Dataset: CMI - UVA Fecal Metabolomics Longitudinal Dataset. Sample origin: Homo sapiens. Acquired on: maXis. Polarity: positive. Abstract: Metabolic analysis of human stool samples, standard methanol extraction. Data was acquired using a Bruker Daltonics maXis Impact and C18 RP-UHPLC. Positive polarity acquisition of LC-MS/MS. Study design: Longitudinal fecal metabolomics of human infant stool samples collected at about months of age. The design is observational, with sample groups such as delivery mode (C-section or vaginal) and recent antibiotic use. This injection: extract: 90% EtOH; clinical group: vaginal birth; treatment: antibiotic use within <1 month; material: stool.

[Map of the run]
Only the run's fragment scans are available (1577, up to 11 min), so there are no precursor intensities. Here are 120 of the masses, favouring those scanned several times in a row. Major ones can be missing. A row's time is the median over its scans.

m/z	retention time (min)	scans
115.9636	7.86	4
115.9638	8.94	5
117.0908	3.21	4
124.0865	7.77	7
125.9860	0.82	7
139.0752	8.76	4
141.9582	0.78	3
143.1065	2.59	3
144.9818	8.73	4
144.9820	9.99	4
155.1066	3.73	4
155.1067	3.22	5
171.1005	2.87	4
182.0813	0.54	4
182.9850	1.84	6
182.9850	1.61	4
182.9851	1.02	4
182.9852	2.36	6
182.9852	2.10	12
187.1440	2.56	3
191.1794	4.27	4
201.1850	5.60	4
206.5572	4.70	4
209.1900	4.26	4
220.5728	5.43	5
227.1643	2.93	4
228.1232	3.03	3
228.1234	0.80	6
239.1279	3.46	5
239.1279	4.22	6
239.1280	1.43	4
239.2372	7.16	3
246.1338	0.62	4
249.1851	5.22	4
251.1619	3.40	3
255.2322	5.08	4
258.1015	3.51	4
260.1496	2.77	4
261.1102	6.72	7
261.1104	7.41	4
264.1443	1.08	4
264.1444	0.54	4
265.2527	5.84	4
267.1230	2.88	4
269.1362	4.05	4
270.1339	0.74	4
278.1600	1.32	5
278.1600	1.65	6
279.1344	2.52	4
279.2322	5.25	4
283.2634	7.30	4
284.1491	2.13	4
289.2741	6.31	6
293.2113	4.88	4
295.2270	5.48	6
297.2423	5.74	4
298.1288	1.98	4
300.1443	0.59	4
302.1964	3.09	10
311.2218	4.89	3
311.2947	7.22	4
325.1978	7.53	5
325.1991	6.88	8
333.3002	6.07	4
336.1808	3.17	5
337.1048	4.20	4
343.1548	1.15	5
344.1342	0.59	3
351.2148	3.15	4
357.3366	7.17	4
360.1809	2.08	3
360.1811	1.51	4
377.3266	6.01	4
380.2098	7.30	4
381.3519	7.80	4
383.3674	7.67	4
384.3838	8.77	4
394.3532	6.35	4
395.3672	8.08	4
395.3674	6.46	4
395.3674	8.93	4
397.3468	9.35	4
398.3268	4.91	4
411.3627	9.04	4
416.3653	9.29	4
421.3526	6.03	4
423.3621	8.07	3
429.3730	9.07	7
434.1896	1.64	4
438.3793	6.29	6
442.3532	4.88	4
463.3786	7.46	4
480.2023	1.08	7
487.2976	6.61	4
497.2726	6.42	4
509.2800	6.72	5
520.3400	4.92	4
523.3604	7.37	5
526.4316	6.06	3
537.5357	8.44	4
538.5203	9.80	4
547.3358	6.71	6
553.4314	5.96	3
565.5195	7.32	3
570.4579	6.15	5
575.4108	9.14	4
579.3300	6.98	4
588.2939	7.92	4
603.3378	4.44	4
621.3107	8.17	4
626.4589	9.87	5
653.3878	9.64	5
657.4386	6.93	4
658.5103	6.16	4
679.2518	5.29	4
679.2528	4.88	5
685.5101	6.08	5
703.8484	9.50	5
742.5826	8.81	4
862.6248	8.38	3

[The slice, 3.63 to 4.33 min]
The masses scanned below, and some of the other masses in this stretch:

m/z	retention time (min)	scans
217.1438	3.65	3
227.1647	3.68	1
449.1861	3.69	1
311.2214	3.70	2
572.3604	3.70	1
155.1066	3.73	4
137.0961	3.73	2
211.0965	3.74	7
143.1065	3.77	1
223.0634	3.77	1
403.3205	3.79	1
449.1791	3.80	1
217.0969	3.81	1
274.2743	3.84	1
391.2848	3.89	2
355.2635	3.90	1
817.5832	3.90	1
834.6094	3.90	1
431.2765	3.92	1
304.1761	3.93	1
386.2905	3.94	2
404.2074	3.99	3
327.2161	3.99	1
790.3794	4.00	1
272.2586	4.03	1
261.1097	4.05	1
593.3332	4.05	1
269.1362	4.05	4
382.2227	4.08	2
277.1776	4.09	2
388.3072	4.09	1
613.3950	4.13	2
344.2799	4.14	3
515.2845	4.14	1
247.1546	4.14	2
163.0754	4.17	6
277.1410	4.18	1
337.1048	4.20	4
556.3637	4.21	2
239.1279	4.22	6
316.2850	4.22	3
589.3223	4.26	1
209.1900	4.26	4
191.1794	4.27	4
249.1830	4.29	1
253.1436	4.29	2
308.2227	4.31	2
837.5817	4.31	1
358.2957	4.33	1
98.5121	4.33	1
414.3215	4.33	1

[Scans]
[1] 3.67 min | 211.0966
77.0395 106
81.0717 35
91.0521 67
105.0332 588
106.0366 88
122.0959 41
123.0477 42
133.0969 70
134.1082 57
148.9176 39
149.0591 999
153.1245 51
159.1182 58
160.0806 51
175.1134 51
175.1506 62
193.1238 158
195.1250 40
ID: Ion C11H15O4+, likely [M+H]+ of C11H14O4; structure open. Confidence 0.96.
Candidates for C11H14O4 [M+H]+, with the chance of each: 0.39 2-(2-Hydroxyethoxy)ethyl benzoate, O=C(OCCOCCO)c1ccccc1; 0.18 2-(methoxymethoxy)ethyl benzoate, COCOCCOC(=O)c1ccccc1; 0.43 something else
Peak assignments: 105.0332 C7H5O+; 149.0591 C9H9O2+ (C2H6O2 lost)

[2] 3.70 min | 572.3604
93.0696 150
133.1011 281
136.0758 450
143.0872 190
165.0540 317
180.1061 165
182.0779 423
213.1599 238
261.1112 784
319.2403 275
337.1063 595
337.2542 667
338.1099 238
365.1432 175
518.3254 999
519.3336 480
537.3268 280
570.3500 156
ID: Tentatively Tyr-CA, CC(CCC(=O)NC(Cc1ccc(O)cc1)C(=O)O)C1CCC2C3C(O)CC4CC(O)CCC4(C)C3CC(O)C12C or a related isomer (C33H49NO7, [M+H]+).

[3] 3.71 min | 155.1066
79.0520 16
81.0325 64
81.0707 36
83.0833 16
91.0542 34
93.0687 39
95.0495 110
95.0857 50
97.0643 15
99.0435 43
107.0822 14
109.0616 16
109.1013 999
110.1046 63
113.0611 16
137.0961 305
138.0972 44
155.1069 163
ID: Ion formula C9H15O2+; adduct and structure open. Confidence 1.00.
Peak assignments: 81.0325 C5H5O+ (C4H10O lost); 95.0495 C6H7O+ (C3H8O lost); 95.0857 C7H11+ (C2H4O2 lost); 99.0435 C5H7O2+ (C4H8 lost); 109.1013 C8H13+ (CH2O2 lost); 137.0961 C9H13O+ (H2O lost); 155.1069 C9H15O2+ precursor

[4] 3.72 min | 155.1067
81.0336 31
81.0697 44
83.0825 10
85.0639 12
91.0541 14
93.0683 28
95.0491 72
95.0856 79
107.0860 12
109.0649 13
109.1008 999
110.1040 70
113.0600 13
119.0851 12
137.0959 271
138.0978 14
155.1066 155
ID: Ion formula C9H15O2+; adduct and structure open. Confidence 1.00.
Peak assignments: 81.0697 C6H9+ (C3H6O2 lost); 95.0491 C6H7O+ (C3H8O lost); 95.0856 C7H11+ (C2H4O2 lost); 109.1008 C8H13+ (CH2O2 lost); 137.0959 C9H13O+ (H2O lost); 155.1066 C9H15O2+ precursor

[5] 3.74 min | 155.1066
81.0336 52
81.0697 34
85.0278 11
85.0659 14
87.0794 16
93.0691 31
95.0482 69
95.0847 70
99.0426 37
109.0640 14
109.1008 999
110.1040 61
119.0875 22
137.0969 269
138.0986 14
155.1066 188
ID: Ion C9H15O2+, likely [M+H]+ of C9H14O2; structure open. Confidence 0.98.
Candidates for C9H14O2 [M+H]+, with the chance of each: 0.43 2-nonen-4-olide, CCCCCC1C=CC(=O)O1; 0.05 2-butan-2-yl-2,3-dihydropyran-6-one, CCC(C)C1CC=CC(=O)O1; 0.03 2-butyl-3-methyl-2H-furan-5-one, CCCCC1OC(=O)C=C1C; 0.49 something else
Peak assignments: 81.0336 C5H5O+ (C4H10O lost); 95.0482 C6H7O+ (C3H8O lost); 95.0847 C7H11+ (C2H4O2 lost); 109.1008 C8H13+ (CH2O2 lost); 137.0969 C9H13O+ (H2O lost); 155.1066 C9H15O2+ precursor

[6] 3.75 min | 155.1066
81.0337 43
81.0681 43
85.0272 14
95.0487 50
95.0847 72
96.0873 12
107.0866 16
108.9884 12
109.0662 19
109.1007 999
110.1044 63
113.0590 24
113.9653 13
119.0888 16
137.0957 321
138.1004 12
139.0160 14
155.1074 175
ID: Ion C9H15O2+, likely [M+H]+ of C9H14O2; structure open. Confidence 0.98.
Candidates for C9H14O2 [M+H]+, with the chance of each: 0.43 2-nonen-4-olide, CCCCCC1C=CC(=O)O1; 0.05 2-butan-2-yl-2,3-dihydropyran-6-one, CCC(C)C1CC=CC(=O)O1; 0.03 2-butyl-3-methyl-2H-furan-5-one, CCCCC1OC(=O)C=C1C; 0.49 something else
Peak assignments: 81.0337 C5H5O+ (C4H10O lost); 95.0487 C6H7O+ (C3H8O lost); 95.0847 C7H11+ (C2H4O2 lost); 109.1007 C8H13+ (CH2O2 lost); 137.0957 C9H13O+ (H2O lost); 155.1074 C9H15O2+ precursor

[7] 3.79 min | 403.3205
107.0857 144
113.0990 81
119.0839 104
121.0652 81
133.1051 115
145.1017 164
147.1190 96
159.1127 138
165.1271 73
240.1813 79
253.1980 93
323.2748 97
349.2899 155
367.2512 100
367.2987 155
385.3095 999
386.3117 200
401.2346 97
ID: Ion formula C26H43O3+; adduct and structure open. Confidence 0.98.
Peak assignments: 107.0857 C8H11+; 121.0652 C8H9O+; 145.1017 C11H13+; 165.1271 C11H17O+; 349.2899 C26H37+ (3 H2O lost); 367.2987 C26H39O+ (2 H2O lost); 385.3095 C26H41O2+ (H2O lost)

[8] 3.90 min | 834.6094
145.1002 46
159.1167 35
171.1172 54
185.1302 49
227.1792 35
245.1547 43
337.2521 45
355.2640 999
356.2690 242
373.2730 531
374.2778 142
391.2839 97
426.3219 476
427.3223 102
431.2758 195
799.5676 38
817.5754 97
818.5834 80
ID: Ion formula C48H84NO10+; adduct and structure open. Confidence 0.97. Class: Steroids and steroid derivatives.
Peak assignments: 145.1002 C11H13+; 171.1172 C13H15+; 337.2521 C24H33O+; 355.2640 C24H35O2+; 373.2730 C24H37O3+; 391.2839 C24H39O4+; 426.3219 C24H44NO5+; 427.3223 C31H41N+•

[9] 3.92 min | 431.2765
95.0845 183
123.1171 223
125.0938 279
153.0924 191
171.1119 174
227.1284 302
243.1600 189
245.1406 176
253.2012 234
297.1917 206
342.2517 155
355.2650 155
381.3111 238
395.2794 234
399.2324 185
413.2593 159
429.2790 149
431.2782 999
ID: Ion formula probably C24H40NaO5+. This scan alone may not settle the call.

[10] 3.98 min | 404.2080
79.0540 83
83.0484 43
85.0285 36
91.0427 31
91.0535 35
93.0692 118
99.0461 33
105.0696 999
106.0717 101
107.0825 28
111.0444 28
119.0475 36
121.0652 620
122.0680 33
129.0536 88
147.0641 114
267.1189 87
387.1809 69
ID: Ion C22H30NO6+, likely [M+NH4]+ of C22H26O6; structure open. Confidence 0.93.
Candidates for C22H26O6 [M+NH4]+, with the chance of each: 0.47 Cc1ccc(C2OC3COC(c4ccc(C)cc4)OC3C(C(O)CO)O2)cc1; 0.09 Cc1ccc(C2OCC(C(O)C(O)C3COC(c4ccc(C)cc4)O3)O2)cc1; 0.04 Cc1ccccc1C1OC2COC(c3ccccc3C)OC2C(C(O)CO)O1; 0.03 Cc1ccc(C2OCC(C3OC(c4ccc(C)cc4)OC3C(O)CO)O2)cc1; 0.37 something else
Peak assignments: 79.0540 C6H7+; 83.0484 C5H7O+; 93.0692 C7H9+; 105.0696 C8H9+; 121.0652 C8H9O+; 129.0536 C6H9O3+; 147.0641 C6H11O4+; 387.1809 C22H27O6+ (NH3 lost)

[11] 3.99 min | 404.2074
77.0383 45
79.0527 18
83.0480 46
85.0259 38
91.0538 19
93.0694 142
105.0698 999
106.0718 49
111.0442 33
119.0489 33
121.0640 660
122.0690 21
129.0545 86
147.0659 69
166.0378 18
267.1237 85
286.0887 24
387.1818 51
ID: Ion C22H30NO6+, likely [M+NH4]+ of C22H26O6; structure open. Confidence 0.95.
Candidates for C22H26O6 [M+NH4]+, with the chance of each: 0.47 Cc1ccc(C2OC3COC(c4ccc(C)cc4)OC3C(C(O)CO)O2)cc1; 0.09 Cc1ccc(C2OCC(C(O)C(O)C3COC(c4ccc(C)cc4)O3)O2)cc1; 0.04 Cc1ccccc1C1OC2COC(c3ccccc3C)OC2C(C(O)CO)O1; 0.03 Cc1ccc(C2OCC(C3OC(c4ccc(C)cc4)OC3C(O)CO)O2)cc1; 0.37 something else
Peak assignments: 77.0383 C6H5+; 93.0694 C7H9+; 105.0698 C8H9+; 121.0640 C8H9O+; 129.0545 C6H9O3+; 147.0659 C6H11O4+

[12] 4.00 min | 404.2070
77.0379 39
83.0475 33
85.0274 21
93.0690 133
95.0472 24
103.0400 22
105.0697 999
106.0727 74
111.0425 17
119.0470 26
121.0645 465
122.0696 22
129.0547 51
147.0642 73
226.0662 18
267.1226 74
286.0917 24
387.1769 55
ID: Ion C22H30NO6+, likely [M+NH4]+ of C22H26O6; structure open. Confidence 0.94.
Candidates for C22H26O6 [M+NH4]+, with the chance of each: 0.47 Cc1ccc(C2OC3COC(c4ccc(C)cc4)OC3C(C(O)CO)O2)cc1; 0.09 Cc1ccc(C2OCC(C(O)C(O)C3COC(c4ccc(C)cc4)O3)O2)cc1; 0.04 Cc1ccccc1C1OC2COC(c3ccccc3C)OC2C(C(O)CO)O1; 0.03 Cc1ccc(C2OCC(C3OC(c4ccc(C)cc4)OC3C(O)CO)O2)cc1; 0.37 something else
Peak assignments: 93.0690 C7H9+; 105.0697 C8H9+; 121.0645 C8H9O+; 129.0547 C6H9O3+; 147.0642 C6H11O4+; 267.1226 C14H19O5+

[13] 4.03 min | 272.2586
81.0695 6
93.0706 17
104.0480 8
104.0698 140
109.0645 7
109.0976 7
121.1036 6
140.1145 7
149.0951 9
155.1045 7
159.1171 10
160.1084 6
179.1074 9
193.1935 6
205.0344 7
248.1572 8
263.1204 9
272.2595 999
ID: Ion C16H34NO2+, likely [M+H]+ of C16H33NO2; structure open. Confidence 0.71. Class: Carboxylic acids and derivatives.
Candidates for C16H33NO2 [M+H]+, with the chance of each: 0.10 2-(Dodecyldimethylammonio)acetate, CCCCCCCCCCCC[N+](C)(C)CC(=O)[O-]; 0.90 something else
Peak assignments: 81.0695 C6H9+; 93.0706 C7H9+; 104.0698 C4H10NO2+; 109.0645 C7H9O+; 272.2595 C16H34NO2+ precursor

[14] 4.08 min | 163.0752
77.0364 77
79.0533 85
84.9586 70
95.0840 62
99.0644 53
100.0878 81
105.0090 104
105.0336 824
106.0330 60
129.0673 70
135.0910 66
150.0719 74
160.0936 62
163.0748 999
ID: Ion C10H11O2+, likely [M+H]+ of C10H10O2; structure open. Confidence 0.92.
Candidates for C10H10O2 [M+H]+, with the chance of each: 0.32 Allyl benzoate, C=CCOC(=O)c1ccccc1; 0.19 Benzoylacetone, CC(=O)CC(=O)c1ccccc1; 0.17 1-(7-methoxycyclohepta-1,3,4,6-tetraen-1-yl)ethanone, COC1=CC=C=CC=C1C(C)=O; 0.32 something else
Peak assignments: 79.0533 C6H7+ (C4H4O2 lost); 105.0336 C7H5O+ (C3H6O lost); 163.0748 C10H11O2+ precursor

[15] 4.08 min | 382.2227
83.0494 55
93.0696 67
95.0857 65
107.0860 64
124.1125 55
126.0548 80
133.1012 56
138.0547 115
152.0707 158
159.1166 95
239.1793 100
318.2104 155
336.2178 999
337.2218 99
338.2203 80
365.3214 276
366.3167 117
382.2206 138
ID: Ion formula C20H32NO6+; adduct and structure open. Confidence 0.93.
Peak assignments: 83.0494 C5H7O+; 93.0696 C7H9+; 95.0857 C7H11+; 107.0860 C8H11+; 124.1125 C8H14N+; 126.0548 C6H8NO2+; 133.1012 C10H13+; 138.0547 C7H8NO2+; 152.0707 C8H10NO2+; 159.1166 C12H15+; 239.1793 C18H23+; 336.2178 C19H30NO4+ (CH2O2 lost); 382.2206 C20H32NO6+ precursor

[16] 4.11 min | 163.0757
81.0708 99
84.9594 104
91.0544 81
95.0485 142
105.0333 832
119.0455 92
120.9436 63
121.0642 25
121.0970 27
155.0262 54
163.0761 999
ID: Ion formula C10H11O2+; adduct and structure open. May be an in-source fragment. Confidence 0.99.
Peak assignments: 91.0544 C7H7+ (C3H4O2 lost); 95.0485 C6H7O+ (C4H4O lost); 105.0333 C7H5O+ (C3H6O lost); 163.0761 C10H11O2+ precursor

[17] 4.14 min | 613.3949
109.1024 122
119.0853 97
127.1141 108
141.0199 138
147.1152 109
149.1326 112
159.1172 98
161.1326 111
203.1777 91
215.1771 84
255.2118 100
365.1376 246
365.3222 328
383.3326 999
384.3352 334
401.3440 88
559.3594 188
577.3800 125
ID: Ion formula C33H57O10+; adduct and structure open. This scan alone may not settle the call.

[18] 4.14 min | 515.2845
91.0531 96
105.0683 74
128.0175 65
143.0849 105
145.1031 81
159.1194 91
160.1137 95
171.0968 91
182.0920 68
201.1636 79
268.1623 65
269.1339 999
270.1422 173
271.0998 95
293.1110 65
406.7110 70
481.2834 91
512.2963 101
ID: Fragments with one fitting formula: 143.0849 C11H11+.

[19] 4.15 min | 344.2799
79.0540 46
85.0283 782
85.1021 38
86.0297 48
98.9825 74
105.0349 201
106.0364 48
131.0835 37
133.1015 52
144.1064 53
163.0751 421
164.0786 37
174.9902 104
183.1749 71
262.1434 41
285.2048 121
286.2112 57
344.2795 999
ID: Ion formula C19H38NO4+; adduct and structure open. Confidence 1.00.
Peak assignments: 79.0540 C6H7+; 85.0283 C4H5O2+; 133.1015 C10H13+; 163.0751 C10H11O2+; 183.1749 C12H23O+; 285.2048 C16H29O4+ (C3H9N lost); 344.2795 C19H38NO4+ precursor

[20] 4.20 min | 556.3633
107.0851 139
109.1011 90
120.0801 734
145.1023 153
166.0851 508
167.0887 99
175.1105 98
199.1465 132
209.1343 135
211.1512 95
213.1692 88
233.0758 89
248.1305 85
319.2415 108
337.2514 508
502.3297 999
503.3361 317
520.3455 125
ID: Likely Phe-CA, CC(CCC(=O)NC(Cc1ccccc1)C(=O)O)C1CCC2C3C(O)CC4CC(O)CCC4(C)C3CC(O)C12C (C33H49NO6, [M+H]+). Confidence 0.78.
Candidates for C33H49NO6 [M+H]+, with the chance of each: 0.78 Phe-CA, CC(CCC(=O)NC(Cc1ccccc1)C(=O)O)C1CCC2C3C(O)CC4CC(O)CCC4(C)C3CC(O)C12C; 0.22 something else
Peak assignments: 107.0851 C8H11+; 109.1011 C8H13+; 120.0801 C8H10N+ phenylalanine immonium; 166.0851 C9H12NO2+ (*NC(Cc1ccccc1)C(=O)O); 175.1105 C12H15O+; 319.2415 C24H31+; 337.2514 C24H33O+; 502.3297 C33H44NO3+ (3 H2O lost); 503.3361 C30H47O6+ (C3H3N lost)

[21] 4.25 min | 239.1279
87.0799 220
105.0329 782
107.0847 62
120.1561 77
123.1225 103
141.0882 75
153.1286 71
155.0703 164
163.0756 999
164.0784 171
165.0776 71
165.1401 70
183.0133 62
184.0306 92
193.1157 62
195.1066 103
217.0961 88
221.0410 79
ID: Ion C13H19O4+, likely [M+H]+ of C13H18O4; structure open. Confidence 0.82.
Candidates for C13H18O4 [M+H]+, with the chance of each: 0.10 1-(2-hydroxypropoxy)propan-2-yl benzoate, CC(O)COCC(C)OC(=O)c1ccccc1; 0.90 something else
Peak assignments: 87.0799 C5H11O+; 105.0329 C7H5O+; 107.0847 C8H11+; 155.0703 C8H11O3+ (C5H8O lost); 163.0756 C10H11O2+ (C3H8O2 lost)

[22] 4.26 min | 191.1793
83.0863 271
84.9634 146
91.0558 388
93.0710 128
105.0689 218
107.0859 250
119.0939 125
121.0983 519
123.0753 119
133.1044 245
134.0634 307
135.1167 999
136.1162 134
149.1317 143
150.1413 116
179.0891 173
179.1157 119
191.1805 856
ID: Ion formula C14H23+; adduct and structure open.

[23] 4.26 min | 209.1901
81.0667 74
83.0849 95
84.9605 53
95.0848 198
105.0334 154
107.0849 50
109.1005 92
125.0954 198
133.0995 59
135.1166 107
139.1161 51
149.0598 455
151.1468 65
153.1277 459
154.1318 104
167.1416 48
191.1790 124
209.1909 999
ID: Ion formula C14H25O+; adduct and structure open. Confidence 1.00.
Peak assignments: 83.0849 C6H11+; 95.0848 C7H11+; 107.0849 C8H11+; 109.1005 C8H13+; 125.0954 C8H13O+ (C6H12 lost); 135.1166 C10H15+ (C4H10O lost); 153.1277 C10H17O+ (C4H8 lost); 191.1790 C14H23+ (H2O lost); 209.1909 C14H25O+ precursor

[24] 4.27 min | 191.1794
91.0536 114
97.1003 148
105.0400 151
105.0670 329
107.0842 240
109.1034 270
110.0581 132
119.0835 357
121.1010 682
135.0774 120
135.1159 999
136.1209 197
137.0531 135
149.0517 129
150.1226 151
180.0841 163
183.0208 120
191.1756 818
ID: Neutral losses: C4H8 to 135.1159. Fragments with one fitting formula: 121.1010 C9H13+, 91.0536 C7H7+.

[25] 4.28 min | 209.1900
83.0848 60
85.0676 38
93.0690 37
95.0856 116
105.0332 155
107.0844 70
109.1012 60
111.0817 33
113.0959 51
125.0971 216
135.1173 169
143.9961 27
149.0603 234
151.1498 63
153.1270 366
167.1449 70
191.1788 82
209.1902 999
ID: Ion C14H25O+, likely [M+H]+ of C14H24O; structure open. Confidence 0.78.
Peak assignments: 83.0848 C6H11+; 93.0690 C7H9+; 95.0856 C7H11+; 107.0844 C8H11+; 109.1012 C8H13+; 113.0959 C7H13O+ (C7H12 lost); 135.1173 C10H15+ (C4H10O lost); 153.1270 C10H17O+ (C4H8 lost); 191.1788 C14H23+ (H2O lost); 209.1902 C14H25O+ precursor

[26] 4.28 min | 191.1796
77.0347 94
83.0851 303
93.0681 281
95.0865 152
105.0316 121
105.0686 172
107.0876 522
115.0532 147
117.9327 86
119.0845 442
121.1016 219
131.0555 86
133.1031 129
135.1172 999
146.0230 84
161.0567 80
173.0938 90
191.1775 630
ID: Elutes with scan 25, and the two masses fit one molecule, C14H24O, as [M+H]+ there and [M+H-H2O]+ here. Without that clue: Neutral losses: C4H8 to 135.1172. Fragments with one fitting formula: 135.1172 C10H15+, 121.1016 C9H13+, 83.0851 C6H11+.

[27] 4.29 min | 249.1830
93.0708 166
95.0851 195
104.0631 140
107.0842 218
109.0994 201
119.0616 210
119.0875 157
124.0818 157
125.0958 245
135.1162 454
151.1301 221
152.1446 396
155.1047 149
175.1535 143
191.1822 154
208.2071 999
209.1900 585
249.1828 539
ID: Fragments with one fitting formula: 135.1162 C10H15+, 125.0958 C8H13O+, 95.0851 C7H11+.

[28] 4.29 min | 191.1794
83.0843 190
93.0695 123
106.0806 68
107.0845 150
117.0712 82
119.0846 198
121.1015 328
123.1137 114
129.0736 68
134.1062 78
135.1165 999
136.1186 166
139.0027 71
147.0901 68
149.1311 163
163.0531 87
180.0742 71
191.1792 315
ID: Appears at about the same time as scan 25, and together they fit one molecule, C14H24O, as [M+H]+ there and [M+H-H2O]+ here. The ion is then C14H23+.
Peak assignments: 93.0695 C7H9+ (C7H14 lost); 107.0845 C8H11+ (C6H12 lost); 119.0846 C9H11+ (C5H12 lost); 121.1015 C9H13+ (C5H10 lost); 135.1165 C10H15+ (C4H8 lost); 191.1792 C14H23+ precursor

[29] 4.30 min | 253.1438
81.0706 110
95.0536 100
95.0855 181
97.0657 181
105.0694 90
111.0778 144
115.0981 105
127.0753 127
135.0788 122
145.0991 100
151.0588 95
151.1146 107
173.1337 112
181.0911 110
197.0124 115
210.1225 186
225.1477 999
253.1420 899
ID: Ion formula probably C14H21O4+. Confidence 0.80.
Candidates for C14H20O4 [M+H]+, with the chance of each: 0.09 O=C(OCC1CCC2OC2C1)C1CCC2OC2C1; 0.07 2,2,4,4-Tetramethyl-6-(1-oxobutyl)-1,3,5-cyclohexanetrione, CCCC(=O)C1C(=O)C(C)(C)C(=O)C(C)(C)C1=O; 0.84 something else
Peak assignments: 81.0706 C6H9+; 95.0855 C7H11+; 97.0657 C6H9O+; 105.0694 C8H9+; 127.0753 C7H11O2+; 225.1477 C13H21O3+ (CO lost); 253.1420 C14H21O4+ precursor

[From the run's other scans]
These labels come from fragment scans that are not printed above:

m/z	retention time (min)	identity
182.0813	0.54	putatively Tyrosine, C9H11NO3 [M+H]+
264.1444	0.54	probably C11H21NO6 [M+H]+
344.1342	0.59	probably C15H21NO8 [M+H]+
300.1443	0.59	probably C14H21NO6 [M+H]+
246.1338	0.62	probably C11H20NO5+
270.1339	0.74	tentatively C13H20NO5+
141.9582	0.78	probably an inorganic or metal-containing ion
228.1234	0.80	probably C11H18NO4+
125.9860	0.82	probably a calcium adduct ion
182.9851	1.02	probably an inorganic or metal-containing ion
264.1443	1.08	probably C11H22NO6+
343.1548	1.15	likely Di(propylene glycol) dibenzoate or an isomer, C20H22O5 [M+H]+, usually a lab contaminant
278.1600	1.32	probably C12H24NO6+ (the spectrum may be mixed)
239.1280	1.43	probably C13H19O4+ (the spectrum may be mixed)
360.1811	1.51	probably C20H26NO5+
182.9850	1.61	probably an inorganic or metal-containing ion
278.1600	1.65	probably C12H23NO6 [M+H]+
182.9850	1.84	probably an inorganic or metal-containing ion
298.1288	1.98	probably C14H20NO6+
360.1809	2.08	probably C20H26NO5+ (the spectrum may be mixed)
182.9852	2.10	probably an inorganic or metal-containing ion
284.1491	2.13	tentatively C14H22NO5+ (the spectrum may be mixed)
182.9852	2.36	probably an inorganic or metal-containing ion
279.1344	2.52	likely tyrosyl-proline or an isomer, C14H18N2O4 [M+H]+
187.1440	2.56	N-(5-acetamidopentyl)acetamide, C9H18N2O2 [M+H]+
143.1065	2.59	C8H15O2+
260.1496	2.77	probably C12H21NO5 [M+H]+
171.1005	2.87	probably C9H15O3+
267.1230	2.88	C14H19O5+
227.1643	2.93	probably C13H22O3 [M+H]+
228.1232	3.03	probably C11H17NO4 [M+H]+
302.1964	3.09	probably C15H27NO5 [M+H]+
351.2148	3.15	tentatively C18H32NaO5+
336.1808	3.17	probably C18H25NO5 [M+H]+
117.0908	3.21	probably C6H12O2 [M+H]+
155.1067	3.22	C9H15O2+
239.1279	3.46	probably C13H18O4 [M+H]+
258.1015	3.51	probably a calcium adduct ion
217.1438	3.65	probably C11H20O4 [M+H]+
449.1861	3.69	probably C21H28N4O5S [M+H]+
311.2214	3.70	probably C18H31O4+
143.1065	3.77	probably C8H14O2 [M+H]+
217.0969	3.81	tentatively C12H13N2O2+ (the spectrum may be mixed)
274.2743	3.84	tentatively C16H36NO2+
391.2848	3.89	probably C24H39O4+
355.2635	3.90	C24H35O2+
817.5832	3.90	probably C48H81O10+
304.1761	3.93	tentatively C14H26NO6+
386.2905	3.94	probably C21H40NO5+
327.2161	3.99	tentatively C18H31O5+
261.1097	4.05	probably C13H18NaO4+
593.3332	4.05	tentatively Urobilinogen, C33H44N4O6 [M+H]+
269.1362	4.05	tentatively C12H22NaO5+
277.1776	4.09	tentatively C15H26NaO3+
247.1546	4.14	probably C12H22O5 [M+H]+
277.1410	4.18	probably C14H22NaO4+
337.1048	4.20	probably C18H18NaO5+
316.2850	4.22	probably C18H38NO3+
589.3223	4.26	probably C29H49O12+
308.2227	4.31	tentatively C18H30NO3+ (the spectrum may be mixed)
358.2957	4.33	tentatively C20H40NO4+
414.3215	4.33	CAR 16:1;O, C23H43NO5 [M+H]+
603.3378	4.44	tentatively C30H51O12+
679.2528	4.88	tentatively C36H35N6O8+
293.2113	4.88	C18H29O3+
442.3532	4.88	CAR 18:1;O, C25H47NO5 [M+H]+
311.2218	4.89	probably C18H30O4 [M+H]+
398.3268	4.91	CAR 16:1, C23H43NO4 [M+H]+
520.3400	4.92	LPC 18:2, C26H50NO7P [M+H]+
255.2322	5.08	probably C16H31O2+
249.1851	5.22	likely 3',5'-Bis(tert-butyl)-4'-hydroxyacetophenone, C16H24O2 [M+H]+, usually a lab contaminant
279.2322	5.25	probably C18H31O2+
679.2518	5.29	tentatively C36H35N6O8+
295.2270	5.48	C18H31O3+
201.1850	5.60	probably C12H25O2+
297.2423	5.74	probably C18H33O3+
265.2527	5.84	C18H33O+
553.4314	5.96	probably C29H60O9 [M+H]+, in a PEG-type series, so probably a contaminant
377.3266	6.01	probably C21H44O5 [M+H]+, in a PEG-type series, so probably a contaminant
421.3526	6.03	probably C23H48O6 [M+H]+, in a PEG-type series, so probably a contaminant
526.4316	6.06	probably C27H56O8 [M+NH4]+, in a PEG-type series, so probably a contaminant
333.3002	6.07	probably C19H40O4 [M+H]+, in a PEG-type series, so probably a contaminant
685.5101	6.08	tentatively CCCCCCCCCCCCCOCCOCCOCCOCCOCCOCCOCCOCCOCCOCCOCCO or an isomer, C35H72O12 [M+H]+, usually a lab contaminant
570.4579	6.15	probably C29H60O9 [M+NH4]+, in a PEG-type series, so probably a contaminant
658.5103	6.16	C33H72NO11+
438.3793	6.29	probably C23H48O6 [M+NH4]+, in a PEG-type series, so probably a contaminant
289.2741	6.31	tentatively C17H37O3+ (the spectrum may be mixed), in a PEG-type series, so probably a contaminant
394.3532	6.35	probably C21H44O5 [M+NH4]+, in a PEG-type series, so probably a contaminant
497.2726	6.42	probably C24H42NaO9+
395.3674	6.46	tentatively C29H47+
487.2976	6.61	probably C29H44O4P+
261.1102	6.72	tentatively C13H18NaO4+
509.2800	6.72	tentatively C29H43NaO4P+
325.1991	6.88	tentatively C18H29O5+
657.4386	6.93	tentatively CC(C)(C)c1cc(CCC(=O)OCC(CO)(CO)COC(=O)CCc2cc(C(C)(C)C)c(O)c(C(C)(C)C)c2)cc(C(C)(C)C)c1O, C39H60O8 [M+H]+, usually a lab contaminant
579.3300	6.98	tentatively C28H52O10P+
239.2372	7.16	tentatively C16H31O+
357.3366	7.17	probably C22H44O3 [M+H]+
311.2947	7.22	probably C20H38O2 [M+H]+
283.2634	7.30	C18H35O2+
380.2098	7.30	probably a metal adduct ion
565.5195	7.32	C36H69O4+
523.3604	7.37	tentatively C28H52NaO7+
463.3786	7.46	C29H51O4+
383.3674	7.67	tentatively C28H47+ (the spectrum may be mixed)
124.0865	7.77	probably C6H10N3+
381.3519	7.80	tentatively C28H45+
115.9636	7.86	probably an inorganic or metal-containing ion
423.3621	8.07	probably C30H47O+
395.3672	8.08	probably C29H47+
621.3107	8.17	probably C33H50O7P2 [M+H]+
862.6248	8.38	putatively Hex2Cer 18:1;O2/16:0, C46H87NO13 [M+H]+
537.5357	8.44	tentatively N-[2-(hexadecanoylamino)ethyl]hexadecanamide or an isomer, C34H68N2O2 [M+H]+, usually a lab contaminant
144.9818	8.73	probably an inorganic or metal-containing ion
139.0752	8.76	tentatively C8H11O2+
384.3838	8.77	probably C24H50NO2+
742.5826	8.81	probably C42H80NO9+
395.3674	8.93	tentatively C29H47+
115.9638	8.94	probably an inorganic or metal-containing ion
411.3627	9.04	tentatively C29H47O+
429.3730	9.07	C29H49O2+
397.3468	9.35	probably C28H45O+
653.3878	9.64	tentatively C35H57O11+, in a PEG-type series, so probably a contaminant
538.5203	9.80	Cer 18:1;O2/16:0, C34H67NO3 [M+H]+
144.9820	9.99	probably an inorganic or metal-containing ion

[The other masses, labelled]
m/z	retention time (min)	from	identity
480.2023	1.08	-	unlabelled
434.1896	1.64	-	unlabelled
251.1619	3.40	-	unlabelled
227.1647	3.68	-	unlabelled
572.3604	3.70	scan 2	tentatively Tyr-CA or an isomer, C33H49NO7 [M+H]+
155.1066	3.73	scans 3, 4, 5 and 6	probably C9H14O2 [M+H]+
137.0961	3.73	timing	probably [M+H-H2O]+ of the molecule that gives 155.1066 (C9H14O2)
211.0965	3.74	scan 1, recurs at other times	probably C11H14O4 [M+H]+ (perhaps background, or a peak's tail)
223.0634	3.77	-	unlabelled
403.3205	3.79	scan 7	C26H43O3+
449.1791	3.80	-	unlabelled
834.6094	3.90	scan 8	C48H84NO10+
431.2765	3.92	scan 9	tentatively C24H40NaO5+
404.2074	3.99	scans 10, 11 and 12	probably C22H26O6 [M+NH4]+
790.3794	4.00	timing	probably [2M+NH4]+ of the molecule that gives 404.2074 (C22H26O6)
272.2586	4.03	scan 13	probably C16H33NO2 [M+H]+
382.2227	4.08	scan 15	C20H32NO6+
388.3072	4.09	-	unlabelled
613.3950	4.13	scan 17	probably C33H57O10+
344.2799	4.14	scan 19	C19H38NO4+
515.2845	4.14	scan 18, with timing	probably [2M+Na]+ of the molecule that gives 247.1546 (C12H22O5)
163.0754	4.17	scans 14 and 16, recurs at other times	probably C10H10O2 [M+H]+ (perhaps background, or a peak's tail)
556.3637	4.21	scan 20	likely Phe-CA, C33H49NO6 [M+H]+
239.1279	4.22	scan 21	probably C13H18O4 [M+H]+
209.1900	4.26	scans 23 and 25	probably C14H24O [M+H]+
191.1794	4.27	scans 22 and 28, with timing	probably [M+H-H2O]+ of the molecule that gives 209.1900 (C14H24O)
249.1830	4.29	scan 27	unlabelled
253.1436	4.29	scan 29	tentatively C14H21O4+
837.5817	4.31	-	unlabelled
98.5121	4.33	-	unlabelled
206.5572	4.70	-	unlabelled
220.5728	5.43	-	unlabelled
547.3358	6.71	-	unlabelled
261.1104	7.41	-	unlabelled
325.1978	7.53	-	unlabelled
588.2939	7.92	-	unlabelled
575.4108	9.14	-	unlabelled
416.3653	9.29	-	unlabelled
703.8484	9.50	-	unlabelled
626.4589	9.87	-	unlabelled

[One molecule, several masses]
- At 3.73 min, 2 masses probably come from one molecule, C9H14O2: 155.1066 [M+H]+ and 137.0961 [M+H-H2O]+.
- At 3.99 min, 2 masses probably come from one molecule, C22H26O6: 404.2074 [M+NH4]+ and 790.3794 [2M+NH4]+.
- At 4.14 min, 2 masses probably come from one molecule, C12H22O5: 247.1546 [M+H]+ and 515.2845 [2M+Na]+.
- At 4.26 min, 2 masses probably come from one molecule, C14H24O: 209.1900 [M+H]+ and 191.1794 [M+H-H2O]+.